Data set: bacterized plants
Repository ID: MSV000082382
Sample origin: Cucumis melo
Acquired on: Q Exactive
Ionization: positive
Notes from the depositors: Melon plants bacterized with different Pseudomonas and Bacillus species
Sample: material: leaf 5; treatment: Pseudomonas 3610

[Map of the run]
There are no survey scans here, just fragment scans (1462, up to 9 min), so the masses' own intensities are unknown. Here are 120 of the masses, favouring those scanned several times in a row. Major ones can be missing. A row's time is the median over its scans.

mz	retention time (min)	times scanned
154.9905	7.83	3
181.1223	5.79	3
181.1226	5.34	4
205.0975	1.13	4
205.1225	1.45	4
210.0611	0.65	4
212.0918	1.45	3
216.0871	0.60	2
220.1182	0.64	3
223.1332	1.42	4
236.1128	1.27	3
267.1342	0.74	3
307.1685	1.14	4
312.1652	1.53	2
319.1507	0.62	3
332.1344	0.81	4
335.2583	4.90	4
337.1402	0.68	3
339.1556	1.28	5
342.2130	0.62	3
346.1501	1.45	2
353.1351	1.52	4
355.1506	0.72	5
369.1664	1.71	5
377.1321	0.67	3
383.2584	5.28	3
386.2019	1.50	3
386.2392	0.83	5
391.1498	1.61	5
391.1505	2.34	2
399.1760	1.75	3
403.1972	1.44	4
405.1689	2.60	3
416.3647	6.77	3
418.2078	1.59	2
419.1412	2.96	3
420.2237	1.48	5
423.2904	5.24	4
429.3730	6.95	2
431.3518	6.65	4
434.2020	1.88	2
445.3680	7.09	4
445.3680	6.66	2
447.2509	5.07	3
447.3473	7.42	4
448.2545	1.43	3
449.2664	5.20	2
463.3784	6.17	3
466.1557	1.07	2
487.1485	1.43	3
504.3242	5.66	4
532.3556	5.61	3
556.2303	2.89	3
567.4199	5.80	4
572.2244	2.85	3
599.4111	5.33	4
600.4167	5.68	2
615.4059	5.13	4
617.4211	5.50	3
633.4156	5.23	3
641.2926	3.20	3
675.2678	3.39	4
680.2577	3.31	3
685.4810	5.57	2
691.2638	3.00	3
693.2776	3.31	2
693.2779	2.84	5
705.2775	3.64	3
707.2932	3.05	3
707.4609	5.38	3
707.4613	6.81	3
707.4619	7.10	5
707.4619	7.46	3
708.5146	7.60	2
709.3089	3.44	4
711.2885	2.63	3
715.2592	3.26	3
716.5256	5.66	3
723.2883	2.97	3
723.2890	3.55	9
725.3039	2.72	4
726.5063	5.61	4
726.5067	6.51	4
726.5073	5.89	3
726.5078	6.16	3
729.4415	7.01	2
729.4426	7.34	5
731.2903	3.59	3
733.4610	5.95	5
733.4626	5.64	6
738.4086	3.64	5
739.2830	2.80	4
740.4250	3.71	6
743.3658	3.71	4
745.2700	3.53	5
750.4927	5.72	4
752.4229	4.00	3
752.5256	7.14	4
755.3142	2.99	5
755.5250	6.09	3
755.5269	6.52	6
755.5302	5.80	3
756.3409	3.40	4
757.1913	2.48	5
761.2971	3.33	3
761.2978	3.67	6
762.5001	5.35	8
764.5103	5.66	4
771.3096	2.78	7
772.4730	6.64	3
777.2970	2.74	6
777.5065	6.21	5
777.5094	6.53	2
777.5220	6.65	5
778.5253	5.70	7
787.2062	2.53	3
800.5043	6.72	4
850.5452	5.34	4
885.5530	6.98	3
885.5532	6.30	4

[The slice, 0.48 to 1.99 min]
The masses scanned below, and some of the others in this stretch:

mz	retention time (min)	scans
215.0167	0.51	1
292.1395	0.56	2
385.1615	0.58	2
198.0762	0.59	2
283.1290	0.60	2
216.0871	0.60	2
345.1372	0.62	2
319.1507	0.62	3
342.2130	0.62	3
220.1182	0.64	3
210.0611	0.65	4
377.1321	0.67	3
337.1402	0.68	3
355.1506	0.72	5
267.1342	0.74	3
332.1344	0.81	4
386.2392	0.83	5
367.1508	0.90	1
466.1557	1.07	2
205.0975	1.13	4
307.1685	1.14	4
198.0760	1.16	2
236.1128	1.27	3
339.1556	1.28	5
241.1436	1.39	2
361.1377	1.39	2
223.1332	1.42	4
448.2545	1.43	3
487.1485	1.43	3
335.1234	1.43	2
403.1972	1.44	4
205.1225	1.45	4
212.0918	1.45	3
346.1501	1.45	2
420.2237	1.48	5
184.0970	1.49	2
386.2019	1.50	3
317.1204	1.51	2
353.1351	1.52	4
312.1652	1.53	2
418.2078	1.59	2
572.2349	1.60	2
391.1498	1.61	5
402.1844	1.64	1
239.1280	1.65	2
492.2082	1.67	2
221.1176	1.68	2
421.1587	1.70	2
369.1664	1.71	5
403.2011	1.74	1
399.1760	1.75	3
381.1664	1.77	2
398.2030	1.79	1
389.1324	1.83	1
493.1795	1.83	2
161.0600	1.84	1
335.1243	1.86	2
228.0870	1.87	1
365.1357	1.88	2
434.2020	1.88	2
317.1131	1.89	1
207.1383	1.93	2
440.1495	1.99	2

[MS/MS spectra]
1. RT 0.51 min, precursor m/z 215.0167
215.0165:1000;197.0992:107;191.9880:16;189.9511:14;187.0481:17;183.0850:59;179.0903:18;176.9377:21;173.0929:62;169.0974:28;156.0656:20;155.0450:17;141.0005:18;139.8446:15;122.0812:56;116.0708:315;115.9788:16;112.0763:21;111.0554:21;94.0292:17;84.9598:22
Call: Reads as inorganic or metal-containing ion. This scan alone may not settle the call. (p = 0.78)

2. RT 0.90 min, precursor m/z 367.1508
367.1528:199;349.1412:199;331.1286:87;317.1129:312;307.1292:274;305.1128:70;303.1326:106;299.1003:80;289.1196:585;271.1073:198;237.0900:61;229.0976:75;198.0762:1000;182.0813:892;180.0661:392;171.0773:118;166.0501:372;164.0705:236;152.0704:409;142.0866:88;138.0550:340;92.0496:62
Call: Ion formula probably C17H23N2O7+. (p = 0.78).
Fragment ions: 367.1528 precursor; 331.1286 C17H19N2O5+ loss of 2 H2O; 317.1129 C16H17N2O5+; 307.1292 C15H19N2O5+ loss of C2H4O2; 305.1128 C15H17N2O5+ loss of C2H6O2; 271.1073 C15H15N2O3+; 229.0976 C13H13N2O2+; 198.0762 C9H12NO4+; 182.0813 C9H12NO3+; 180.0661 C9H10NO3+; 171.0773 C7H11N2O3+; 166.0501 C8H8NO3+; 164.0705 C9H10NO2+; 152.0704 C8H10NO2+; 142.0866 C7H12NO2+; 138.0550 C7H8NO2+; 92.0496 C6H6N+

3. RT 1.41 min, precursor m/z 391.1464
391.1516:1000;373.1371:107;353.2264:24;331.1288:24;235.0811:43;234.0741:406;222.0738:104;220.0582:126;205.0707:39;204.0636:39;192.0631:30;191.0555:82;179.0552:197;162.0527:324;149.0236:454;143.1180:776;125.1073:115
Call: Formula candidates: C14H23N4O9+, score 0.64. Top candidate: [M+H]+ of C14H22N4O9. If C14H23N4O9+: assigned ions: 235.0811 C9H15O7+, 205.0707 C8H13O6+, 191.0555 C7H11O6+, 179.0552 C6H11O6+, 149.0236 C8H5O3+, 143.1180 C7H15N2O+, 125.1073 C7H13N2+.

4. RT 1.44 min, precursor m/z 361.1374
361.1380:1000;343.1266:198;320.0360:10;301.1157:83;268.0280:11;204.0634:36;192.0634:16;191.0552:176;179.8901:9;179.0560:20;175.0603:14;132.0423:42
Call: C16H22N2NaO6+; most likely C16H22N2O6 as [M+Na]+. No structure assigned. Another ion of the same compound would help confirm this. (p = 0.84).
Fragment ions: 361.1380 precursor; 343.1266 C16H20N2NaO5+ loss of H2O; 301.1157 C14H18N2NaO4+ loss of C2H4O2; 204.0634 C9H11NNaO3+; 192.0634 C8H11NNaO3+; 191.0552 C7H11O6+; 179.0560 C6H11O6+; 175.0603 C7H11O5+; 132.0423 C6H7NNaO+

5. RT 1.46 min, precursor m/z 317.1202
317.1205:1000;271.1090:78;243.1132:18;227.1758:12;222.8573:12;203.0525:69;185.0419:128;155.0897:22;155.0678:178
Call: C12H22NaO8+; most likely C12H22O8 as [M+Na]+. No structure assigned. (p = 0.75).
Fragment ions: 317.1205 precursor; 203.0525 C6H12NaO6+; 185.0419 C6H10NaO5+; 155.0678 C6H12NaO3+

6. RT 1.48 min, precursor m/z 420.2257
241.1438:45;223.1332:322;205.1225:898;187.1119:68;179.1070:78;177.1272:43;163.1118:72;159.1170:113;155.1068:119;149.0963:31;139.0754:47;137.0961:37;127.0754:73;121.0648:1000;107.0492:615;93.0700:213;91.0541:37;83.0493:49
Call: Low-mass fragments fit 163.1118 C11H15O+, 159.1170 C12H15+, 155.1068 C9H15O2+, 127.0754 C7H11O2+, 121.0648 C8H9O+, 107.0492 C7H7O+, 93.0700 C7H9+.

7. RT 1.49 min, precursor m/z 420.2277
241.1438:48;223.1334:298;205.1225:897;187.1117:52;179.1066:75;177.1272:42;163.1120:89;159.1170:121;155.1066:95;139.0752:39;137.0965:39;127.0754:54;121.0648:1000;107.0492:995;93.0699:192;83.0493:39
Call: Low-mass fragments fit 163.1120 C11H15O+, 159.1170 C12H15+, 155.1066 C9H15O2+, 127.0754 C7H11O2+, 121.0648 C8H9O+, 107.0492 C7H7O+, 93.0699 C7H9+.

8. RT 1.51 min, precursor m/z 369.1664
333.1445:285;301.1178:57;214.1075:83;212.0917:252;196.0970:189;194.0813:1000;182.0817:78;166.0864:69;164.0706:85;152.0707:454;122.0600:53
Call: Losses from the precursor: 2 H2O to 333.1445. Formula candidates: C17H25N2O7+, score 0.89. Top candidate: [M+H]+ of C17H24N2O7. If C17H25N2O7+: peaks explained: 333.1445 C17H21N2O5+, 301.1178 C16H17N2O4+, 214.1075 C10H16NO4+, 212.0917 C10H14NO4+, 196.0970 C10H14NO3+, 194.0813 C10H12NO3+, 182.0817 C9H12NO3+, 166.0864 C9H12NO2+, 164.0706 C9H10NO2+, 152.0707 C8H10NO2+, 122.0600 C7H8NO+.

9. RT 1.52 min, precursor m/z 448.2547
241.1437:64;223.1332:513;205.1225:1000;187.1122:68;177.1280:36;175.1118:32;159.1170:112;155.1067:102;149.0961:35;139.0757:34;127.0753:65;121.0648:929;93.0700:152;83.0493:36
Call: Ion formula probably C21H38NO9+. (p = 0.60).
Fragment ions: 241.1437 C13H21O4+; 223.1332 C13H19O3+; 205.1225 C13H17O2+; 187.1122 C13H15O+; 159.1170 C12H15+; 155.1067 C9H15O2+; 127.0753 C7H11O2+; 121.0648 C8H9O+; 93.0700 C7H9+

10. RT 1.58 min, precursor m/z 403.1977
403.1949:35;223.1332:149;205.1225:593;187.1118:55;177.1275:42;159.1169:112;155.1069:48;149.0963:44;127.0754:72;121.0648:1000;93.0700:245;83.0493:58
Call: C19H31O9+; most likely C19H30O9 as [M+H]+. No structure assigned. (p = 0.84).
Fragment ions: 403.1949 precursor; 223.1332 C13H19O3+; 205.1225 C13H17O2+; 187.1118 C13H15O+; 177.1275 C12H17O+; 159.1169 C12H15+; 155.1069 C9H15O2+; 149.0963 C10H13O+; 127.0754 C7H11O2+; 121.0648 C8H9O+; 93.0700 C7H9+; 83.0493 C5H7O+

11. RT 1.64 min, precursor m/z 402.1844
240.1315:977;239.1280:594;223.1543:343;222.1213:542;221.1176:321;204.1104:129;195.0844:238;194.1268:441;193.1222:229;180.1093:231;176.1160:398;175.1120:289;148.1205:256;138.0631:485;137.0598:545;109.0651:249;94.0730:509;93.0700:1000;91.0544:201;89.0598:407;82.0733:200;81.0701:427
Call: Ion formula probably C19H29O9+. The selected precursor is its M+1 isotope peak.

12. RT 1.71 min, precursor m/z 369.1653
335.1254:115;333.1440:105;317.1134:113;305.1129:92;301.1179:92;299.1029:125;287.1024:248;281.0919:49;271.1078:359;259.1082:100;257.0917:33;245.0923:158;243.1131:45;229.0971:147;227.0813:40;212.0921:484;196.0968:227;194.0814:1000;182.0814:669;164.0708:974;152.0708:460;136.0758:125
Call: Ion formula probably C17H25N2O7+. Another ion of the same compound would help confirm this. (p = 0.71).
Fragment ions: 333.1440 C17H21N2O5+ loss of 2 H2O; 317.1134 C16H17N2O5+; 305.1129 C15H17N2O5+; 301.1179 C16H17N2O4+; 299.1029 C16H15N2O4+; 287.1024 C15H15N2O4+; 281.0919 C16H13N2O3+; 271.1078 C15H15N2O3+; 259.1082 C14H15N2O3+; 243.1131 C14H15N2O2+; 212.0921 C10H14NO4+; 196.0968 C10H14NO3+; 194.0814 C10H12NO3+; 182.0814 C9H12NO3+; 164.0708 C9H10NO2+; 152.0708 C8H10NO2+; 136.0758 C8H10NO+

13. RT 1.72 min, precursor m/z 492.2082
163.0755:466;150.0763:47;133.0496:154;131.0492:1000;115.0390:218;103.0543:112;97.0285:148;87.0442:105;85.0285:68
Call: C21H34NO12+; most likely C21H30O12 as [M+NH4]+. No structure assigned. (p = 1.00).
Chance of each structure for C21H30O12 [M+NH4]+: COc1cc(C=CCO)ccc1OC1OC(CO)C(O)C(OC2OCC(O)(CO)C2O)C1O: 0.06; COc1cc(C=CCOC2OC(COC3OCC(O)(CO)C3O)C(O)C(O)C2O)ccc1O: 0.04; COc1cc(C=CCO)ccc1OC1OC(COC2OCC(O)(CO)C2O)C(O)C(O)C1O: 0.04; something else: 0.86
Fragment ions: 163.0755 C10H11O2+; 150.0763 C5H12NO4+; 133.0496 C5H9O4+; 131.0492 C9H7O+; 115.0390 C5H7O3+; 103.0543 C8H7+; 97.0285 C5H5O2+; 87.0442 C4H7O2+; 85.0285 C4H5O2+

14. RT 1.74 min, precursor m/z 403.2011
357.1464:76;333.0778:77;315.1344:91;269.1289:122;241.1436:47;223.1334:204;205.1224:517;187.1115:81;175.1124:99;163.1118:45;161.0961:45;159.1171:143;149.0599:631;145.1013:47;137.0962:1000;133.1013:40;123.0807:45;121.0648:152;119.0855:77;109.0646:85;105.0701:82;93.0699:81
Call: Low-mass fragments fit 159.1171 C12H15+, 137.0962 C9H13O+, 121.0648 C8H9O+, 119.0855 C9H11+, 109.0646 C7H9O+, 105.0701 C8H9+, 93.0699 C7H9+. Formula candidates: C17H31N4O5S+, score 0.25.

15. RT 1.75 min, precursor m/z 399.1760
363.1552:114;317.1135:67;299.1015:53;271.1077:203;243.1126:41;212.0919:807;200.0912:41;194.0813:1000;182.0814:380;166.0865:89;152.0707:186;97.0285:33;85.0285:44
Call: Ion formula probably C18H27N2O8+. (p = 0.84).
Fragment ions: 363.1552 C18H23N2O6+ loss of 2 H2O; 317.1135 C16H17N2O5+; 271.1077 C15H15N2O3+; 212.0919 C10H14NO4+; 200.0912 C9H14NO4+; 194.0813 C10H12NO3+; 182.0814 C9H12NO3+; 166.0865 C9H12NO2+; 152.0707 C8H10NO2+; 85.0285 C4H5O2+

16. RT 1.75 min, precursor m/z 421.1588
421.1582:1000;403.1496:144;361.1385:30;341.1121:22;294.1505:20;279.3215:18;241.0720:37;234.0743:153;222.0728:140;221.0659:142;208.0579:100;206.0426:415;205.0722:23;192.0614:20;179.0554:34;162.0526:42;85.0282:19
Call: Ion formula probably C18H26N2NaO8+. (p = 0.60).
Fragment ions: 421.1582 precursor; 234.0743 C10H13NNaO4+; 221.0659 C8H13O7+; 208.0579 C8H11NNaO4+; 206.0426 C8H9NNaO4+; 179.0554 C6H11O6+; 162.0526 C7H9NNaO2+; 85.0282 C4H5O2+

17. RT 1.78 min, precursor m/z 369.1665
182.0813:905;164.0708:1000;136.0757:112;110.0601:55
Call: Ion formula probably C17H25N2O7+. Another ion of the same compound would help confirm this. (p = 0.89).
Fragment ions: 182.0813 C9H12NO3+; 164.0708 C9H10NO2+; 136.0757 C8H10NO+; 110.0601 C6H8NO+

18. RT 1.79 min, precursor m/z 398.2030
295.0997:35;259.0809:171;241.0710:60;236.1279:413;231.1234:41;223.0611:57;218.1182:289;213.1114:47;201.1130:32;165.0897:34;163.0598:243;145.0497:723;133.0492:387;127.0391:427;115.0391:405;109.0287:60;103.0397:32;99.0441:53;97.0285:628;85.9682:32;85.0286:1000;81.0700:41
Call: Ion formula C16H32NO10+; adduct and structure open. (p = 1.00).
Fragment ions: 236.1279 C13H18NO3+; 231.1234 C11H19O5+; 218.1182 C13H16NO2+; 213.1114 C11H17O4+; 163.0598 C6H11O5+; 145.0497 C6H9O4+; 133.0492 C5H9O4+; 127.0391 C6H7O3+; 115.0391 C5H7O3+; 109.0287 C6H5O2+; 99.0441 C5H7O2+; 97.0285 C5H5O2+; 85.0286 C4H5O2+; 81.0700 C6H9+

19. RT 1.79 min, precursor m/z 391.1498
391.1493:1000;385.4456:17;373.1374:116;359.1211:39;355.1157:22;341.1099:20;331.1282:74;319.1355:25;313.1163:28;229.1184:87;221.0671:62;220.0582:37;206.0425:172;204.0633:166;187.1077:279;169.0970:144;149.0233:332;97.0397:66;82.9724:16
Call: Losses from the precursor: C2H4O2 to 331.1282. Formula candidates: C19H23N2O7+, score 0.65. Top candidate: [M+H]+ of C19H22N2O7. If C19H23N2O7+: fragment formulas: 331.1282 C17H19N2O5+, 229.1184 C10H17N2O4+, 187.1077 C8H15N2O3+, 169.0970 C8H13N2O2+, 149.0233 C8H5O3+, 97.0397 C4H5N2O+.

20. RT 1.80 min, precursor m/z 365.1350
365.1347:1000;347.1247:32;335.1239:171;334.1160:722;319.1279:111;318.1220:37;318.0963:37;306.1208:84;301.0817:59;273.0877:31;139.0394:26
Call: Ion formula probably C17H21N2O7+. (p = 0.51).
Fragment ions: 365.1347 precursor; 347.1247 C17H19N2O6+ loss of H2O; 335.1239 C16H19N2O6+ loss of CH2O; 334.1160 C16H18N2O6+•; 306.1208 C15H18N2O5+•; 301.0817 C15H13N2O5+; 273.0877 C14H13N2O4+ loss of C3H8O3

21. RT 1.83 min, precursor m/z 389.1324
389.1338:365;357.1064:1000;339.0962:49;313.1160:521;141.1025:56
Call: C17H22N2NaO7+; most likely C17H22N2O7 as [M+Na]+. No structure assigned. Another ion of the same compound would help confirm this. (p = 0.92).
Fragment ions: 389.1338 precursor; 357.1064 C16H18N2NaO6+ loss of CH4O; 313.1160 C15H18N2NaO4+ loss of C2H4O3; 141.1025 C7H13N2O+

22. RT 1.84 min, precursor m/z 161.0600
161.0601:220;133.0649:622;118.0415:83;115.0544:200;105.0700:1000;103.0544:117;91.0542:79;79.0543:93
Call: Ion formula C10H9O2+; adduct and structure open. (p = 1.00).
Fragment ions: 161.0601 precursor; 133.0649 C9H9O+ loss of CO; 115.0544 C9H7+ loss of CH2O2; 105.0700 C8H9+ loss of C2O2; 103.0544 C8H7+ loss of C2H2O2; 91.0542 C7H7+ loss of C3H2O2; 79.0543 C6H7+ loss of C4H2O2

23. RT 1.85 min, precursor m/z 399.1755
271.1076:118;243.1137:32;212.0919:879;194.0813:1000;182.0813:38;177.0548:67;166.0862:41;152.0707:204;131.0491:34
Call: C18H27N2O8+; most likely C18H26N2O8 as [M+H]+. No structure assigned. (p = 0.74).
Fragment ions: 271.1076 C15H15N2O3+; 212.0919 C10H14NO4+; 194.0813 C10H12NO3+; 177.0548 C10H9O3+; 166.0862 C9H12NO2+; 152.0707 C8H10NO2+

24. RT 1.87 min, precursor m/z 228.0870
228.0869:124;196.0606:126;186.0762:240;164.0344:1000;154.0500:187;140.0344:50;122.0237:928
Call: C10H14NO5+; most likely C10H13NO5 as [M+H]+. No structure assigned. (p = 0.92).
Fragment ions: 228.0869 precursor; 196.0606 C9H10NO4+ loss of CH4O; 186.0762 C8H12NO4+ loss of C2H2O; 164.0344 C8H6NO3+; 154.0500 C7H8NO3+ loss of C3H6O2; 140.0344 C6H6NO3+ loss of C4H8O2; 122.0237 C6H4NO2+

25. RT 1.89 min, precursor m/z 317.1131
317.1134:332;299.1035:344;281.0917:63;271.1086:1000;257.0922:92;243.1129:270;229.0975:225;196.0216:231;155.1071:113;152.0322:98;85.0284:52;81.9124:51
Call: Ion formula C16H17N2O5+; adduct and structure open. (p = 1.00).
Fragment ions: 317.1134 precursor; 299.1035 C16H15N2O4+ loss of H2O; 281.0917 C16H13N2O3+ loss of 2 H2O; 271.1086 C15H15N2O3+ loss of CH2O2; 257.0922 C14H13N2O3+ loss of C2H4O2; 243.1129 C14H15N2O2+ loss of C2H2O3; 229.0975 C13H13N2O2+ loss of C3H4O3; 85.0284 C4H5O2+

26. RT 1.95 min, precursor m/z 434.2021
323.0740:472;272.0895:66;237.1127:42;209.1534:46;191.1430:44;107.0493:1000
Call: Tentatively COc1cc(C=CCO)ccc1OC(CO)COC1OC(CO)C(O)C(O)C1O or a related isomer (C19H28O10, [M+NH4]+). This scan alone may not settle the call. (p = 0.51).
Chance of each structure for C19H28O10 [M+NH4]+: COc1cc(C=CCO)ccc1OC(CO)COC1OC(CO)C(O)C(O)C1O: 0.26; COc1cc(C=CCOC(CO)COC2OC(CO)C(O)C(O)C2O)ccc1O: 0.12; something else: 0.62
Fragment ions: 237.1127 C13H17O4+; 209.1534 C13H21O2+; 191.1430 C13H19O+; 107.0493 C7H7O+

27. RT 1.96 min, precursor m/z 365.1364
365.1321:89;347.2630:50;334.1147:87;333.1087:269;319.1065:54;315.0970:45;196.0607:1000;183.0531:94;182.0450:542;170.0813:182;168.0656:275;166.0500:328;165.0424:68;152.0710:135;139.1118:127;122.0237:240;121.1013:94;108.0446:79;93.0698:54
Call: Low-mass fragments fit 170.0813 C8H12NO3+, 168.0656 C8H10NO3+, 152.0710 C8H10NO2+, 139.1118 C9H15O+, 121.1013 C9H13+, 108.0446 C6H6NO+, 93.0698 C7H9+.

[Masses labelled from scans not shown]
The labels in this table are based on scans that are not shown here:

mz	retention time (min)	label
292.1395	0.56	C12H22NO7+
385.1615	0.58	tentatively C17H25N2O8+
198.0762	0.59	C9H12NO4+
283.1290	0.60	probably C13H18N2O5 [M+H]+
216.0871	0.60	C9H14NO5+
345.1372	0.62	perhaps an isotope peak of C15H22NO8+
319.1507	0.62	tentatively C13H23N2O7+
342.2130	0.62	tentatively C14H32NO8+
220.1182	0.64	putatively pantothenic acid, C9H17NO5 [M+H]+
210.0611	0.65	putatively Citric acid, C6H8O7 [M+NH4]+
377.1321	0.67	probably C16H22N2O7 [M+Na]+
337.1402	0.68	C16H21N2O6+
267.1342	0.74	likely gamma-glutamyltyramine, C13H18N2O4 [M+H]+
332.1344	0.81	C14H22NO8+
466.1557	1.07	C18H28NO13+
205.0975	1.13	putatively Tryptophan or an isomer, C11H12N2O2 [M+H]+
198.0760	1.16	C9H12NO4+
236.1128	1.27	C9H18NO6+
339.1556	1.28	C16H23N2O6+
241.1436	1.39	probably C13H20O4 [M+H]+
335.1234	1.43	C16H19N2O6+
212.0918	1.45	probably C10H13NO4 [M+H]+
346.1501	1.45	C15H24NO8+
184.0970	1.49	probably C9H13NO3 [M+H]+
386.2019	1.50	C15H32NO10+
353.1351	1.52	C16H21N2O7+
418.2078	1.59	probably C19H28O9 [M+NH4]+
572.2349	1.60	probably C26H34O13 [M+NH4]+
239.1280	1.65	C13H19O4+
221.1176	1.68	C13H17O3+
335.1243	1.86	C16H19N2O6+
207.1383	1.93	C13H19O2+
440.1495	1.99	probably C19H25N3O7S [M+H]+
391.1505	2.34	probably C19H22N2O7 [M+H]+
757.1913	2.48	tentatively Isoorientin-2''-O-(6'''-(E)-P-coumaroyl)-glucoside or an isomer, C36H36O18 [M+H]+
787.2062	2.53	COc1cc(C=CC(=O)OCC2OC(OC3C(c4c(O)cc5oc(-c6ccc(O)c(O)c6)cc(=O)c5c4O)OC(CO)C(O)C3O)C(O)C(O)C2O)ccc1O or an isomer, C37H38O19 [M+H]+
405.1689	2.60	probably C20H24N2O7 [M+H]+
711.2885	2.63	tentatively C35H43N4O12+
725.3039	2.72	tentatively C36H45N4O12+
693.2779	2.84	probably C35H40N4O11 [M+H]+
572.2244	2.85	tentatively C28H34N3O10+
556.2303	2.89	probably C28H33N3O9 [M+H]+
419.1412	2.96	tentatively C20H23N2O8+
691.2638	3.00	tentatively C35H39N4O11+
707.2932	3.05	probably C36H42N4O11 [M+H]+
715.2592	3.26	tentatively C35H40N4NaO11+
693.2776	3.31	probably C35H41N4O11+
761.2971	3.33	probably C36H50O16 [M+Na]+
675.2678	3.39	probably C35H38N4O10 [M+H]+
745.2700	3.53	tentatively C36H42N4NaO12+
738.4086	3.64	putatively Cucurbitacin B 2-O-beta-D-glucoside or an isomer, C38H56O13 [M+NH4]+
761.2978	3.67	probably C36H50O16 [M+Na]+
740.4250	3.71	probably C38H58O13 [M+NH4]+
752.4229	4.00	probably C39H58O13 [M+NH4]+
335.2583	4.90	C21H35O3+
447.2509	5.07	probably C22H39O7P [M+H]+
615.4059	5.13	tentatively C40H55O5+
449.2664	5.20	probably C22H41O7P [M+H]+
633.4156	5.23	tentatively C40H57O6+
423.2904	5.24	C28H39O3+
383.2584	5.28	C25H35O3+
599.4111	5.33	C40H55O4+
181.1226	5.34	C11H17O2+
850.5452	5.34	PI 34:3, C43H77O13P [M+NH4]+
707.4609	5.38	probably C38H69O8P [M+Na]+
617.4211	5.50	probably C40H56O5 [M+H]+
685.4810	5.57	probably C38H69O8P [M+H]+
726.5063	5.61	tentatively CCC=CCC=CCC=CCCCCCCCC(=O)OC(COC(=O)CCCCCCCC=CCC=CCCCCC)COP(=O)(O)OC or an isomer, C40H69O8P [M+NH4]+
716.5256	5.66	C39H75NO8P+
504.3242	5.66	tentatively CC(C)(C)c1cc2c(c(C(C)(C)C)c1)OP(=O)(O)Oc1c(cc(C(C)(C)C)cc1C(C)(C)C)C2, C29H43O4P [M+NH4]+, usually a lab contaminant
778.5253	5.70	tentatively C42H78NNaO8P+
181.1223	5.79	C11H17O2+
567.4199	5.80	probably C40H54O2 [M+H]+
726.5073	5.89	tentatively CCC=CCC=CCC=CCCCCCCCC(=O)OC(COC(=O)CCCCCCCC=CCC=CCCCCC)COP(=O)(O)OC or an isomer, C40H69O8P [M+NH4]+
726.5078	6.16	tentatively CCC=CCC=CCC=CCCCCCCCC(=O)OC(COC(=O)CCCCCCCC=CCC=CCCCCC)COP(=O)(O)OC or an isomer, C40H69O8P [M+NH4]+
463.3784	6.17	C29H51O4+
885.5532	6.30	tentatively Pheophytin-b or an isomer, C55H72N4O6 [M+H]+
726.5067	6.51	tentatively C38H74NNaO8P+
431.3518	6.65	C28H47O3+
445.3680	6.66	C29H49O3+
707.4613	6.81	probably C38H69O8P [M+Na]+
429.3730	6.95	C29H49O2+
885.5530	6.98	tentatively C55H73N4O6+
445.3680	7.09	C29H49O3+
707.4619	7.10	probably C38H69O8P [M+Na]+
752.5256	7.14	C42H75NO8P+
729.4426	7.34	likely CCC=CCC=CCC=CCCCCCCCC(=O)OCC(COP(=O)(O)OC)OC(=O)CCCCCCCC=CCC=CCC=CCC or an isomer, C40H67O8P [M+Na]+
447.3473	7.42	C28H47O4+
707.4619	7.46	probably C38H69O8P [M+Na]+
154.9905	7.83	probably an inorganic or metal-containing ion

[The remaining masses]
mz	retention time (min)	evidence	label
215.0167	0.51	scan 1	probably an inorganic or metal-containing ion
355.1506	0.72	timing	probably [M+H]+ of the molecule that gives 377.1321 (C16H22N2O7)
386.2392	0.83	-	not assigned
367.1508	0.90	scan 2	tentatively C17H23N2O7+
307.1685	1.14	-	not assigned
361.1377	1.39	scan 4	probably C16H22N2O6 [M+Na]+
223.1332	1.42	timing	probably [M+H-H2O]+ of the molecule that gives 241.1436 (C13H20O4)
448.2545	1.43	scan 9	tentatively C21H38NO9+
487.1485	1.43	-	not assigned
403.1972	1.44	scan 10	probably C19H30O9 [M+H]+
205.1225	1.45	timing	probably [M+H-2H2O]+ of the molecule that gives 241.1436 (C13H20O4)
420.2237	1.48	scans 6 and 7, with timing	probably [M+NH4]+ of the molecule that gives 403.1972 (C19H30O9)
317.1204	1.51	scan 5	probably C12H22O8 [M+Na]+
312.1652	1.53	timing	probably [M+NH4]+ of the molecule that gives 317.1204 (C12H22O8)
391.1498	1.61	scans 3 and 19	not assigned
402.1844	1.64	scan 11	perhaps an isotope peak of C19H29O9+
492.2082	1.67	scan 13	probably C21H30O12 [M+NH4]+
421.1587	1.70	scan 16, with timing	probably [M+Na]+ of the molecule that gives 399.1760 (C18H26N2O8)
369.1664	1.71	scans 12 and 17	tentatively C17H25N2O7+
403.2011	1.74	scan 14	not assigned
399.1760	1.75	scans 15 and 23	probably C18H26N2O8 [M+H]+
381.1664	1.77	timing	probably [M+H-H2O]+ of the molecule that gives 399.1760 (C18H26N2O8)
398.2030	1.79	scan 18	C16H32NO10+
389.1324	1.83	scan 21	probably C17H22N2O7 [M+Na]+
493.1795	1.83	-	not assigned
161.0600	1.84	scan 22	C10H9O2+
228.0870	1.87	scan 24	probably C10H13NO5 [M+H]+
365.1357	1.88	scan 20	tentatively C17H21N2O7+
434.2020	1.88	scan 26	tentatively COc1cc(C=CCO)ccc1OC(CO)COC1OC(CO)C(O)C(O)C1O or an isomer, C19H28O10 [M+NH4]+
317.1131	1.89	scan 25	C16H17N2O5+
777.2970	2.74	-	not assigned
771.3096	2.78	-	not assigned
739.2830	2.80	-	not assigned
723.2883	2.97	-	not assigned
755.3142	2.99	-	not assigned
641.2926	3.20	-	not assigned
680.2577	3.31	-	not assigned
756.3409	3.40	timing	probably [M+NH4]+ of the molecule that gives 761.2971 (C36H50O16)
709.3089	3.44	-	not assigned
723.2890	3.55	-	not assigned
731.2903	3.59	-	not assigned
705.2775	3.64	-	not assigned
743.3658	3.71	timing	probably [M+Na]+ of the molecule that gives 738.4086 (putatively Cucurbitacin B 2-O-beta-D-glucoside or an isomer)
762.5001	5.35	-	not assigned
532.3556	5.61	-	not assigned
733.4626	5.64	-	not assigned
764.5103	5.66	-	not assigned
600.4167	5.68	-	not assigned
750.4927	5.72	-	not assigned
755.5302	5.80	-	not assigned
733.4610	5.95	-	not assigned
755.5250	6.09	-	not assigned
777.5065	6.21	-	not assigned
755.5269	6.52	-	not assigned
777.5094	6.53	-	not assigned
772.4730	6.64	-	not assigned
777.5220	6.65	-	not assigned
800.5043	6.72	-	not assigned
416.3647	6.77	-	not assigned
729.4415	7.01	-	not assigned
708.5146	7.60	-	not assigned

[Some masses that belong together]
- At 0.67 min, 2 masses probably come from one molecule, C16H22N2O7: 377.1321 [M+Na]+ and 355.1506 [M+H]+.
- At 1.39 min, 3 masses probably come from one molecule, C13H20O4: 241.1436 [M+H]+, 223.1332 [M+H-H2O]+ and 205.1225 [M+H-2H2O]+.
- At 1.44 min, 2 masses probably come from one molecule, C19H30O9: 403.1972 [M+H]+ and 420.2237 [M+NH4]+.
- At 1.51 min, 2 masses probably come from one molecule, C12H22O8: 317.1204 [M+Na]+ and 312.1652 [M+NH4]+.
- At 1.75 min, 3 masses probably come from one molecule, C18H26N2O8: 399.1760 [M+H]+, 421.1587 [M+Na]+ and 381.1664 [M+H-H2O]+.
- At 3.33 min, 2 masses probably come from one molecule, C36H50O16: 761.2971 [M+Na]+ and 756.3409 [M+NH4]+.
- At 3.64 min, 2 masses probably come from one molecule, putatively Cucurbitacin B 2-O-beta-D-glucoside or an isomer (C38H56O13): 738.4086 [M+NH4]+ and 743.3658 [M+Na]+.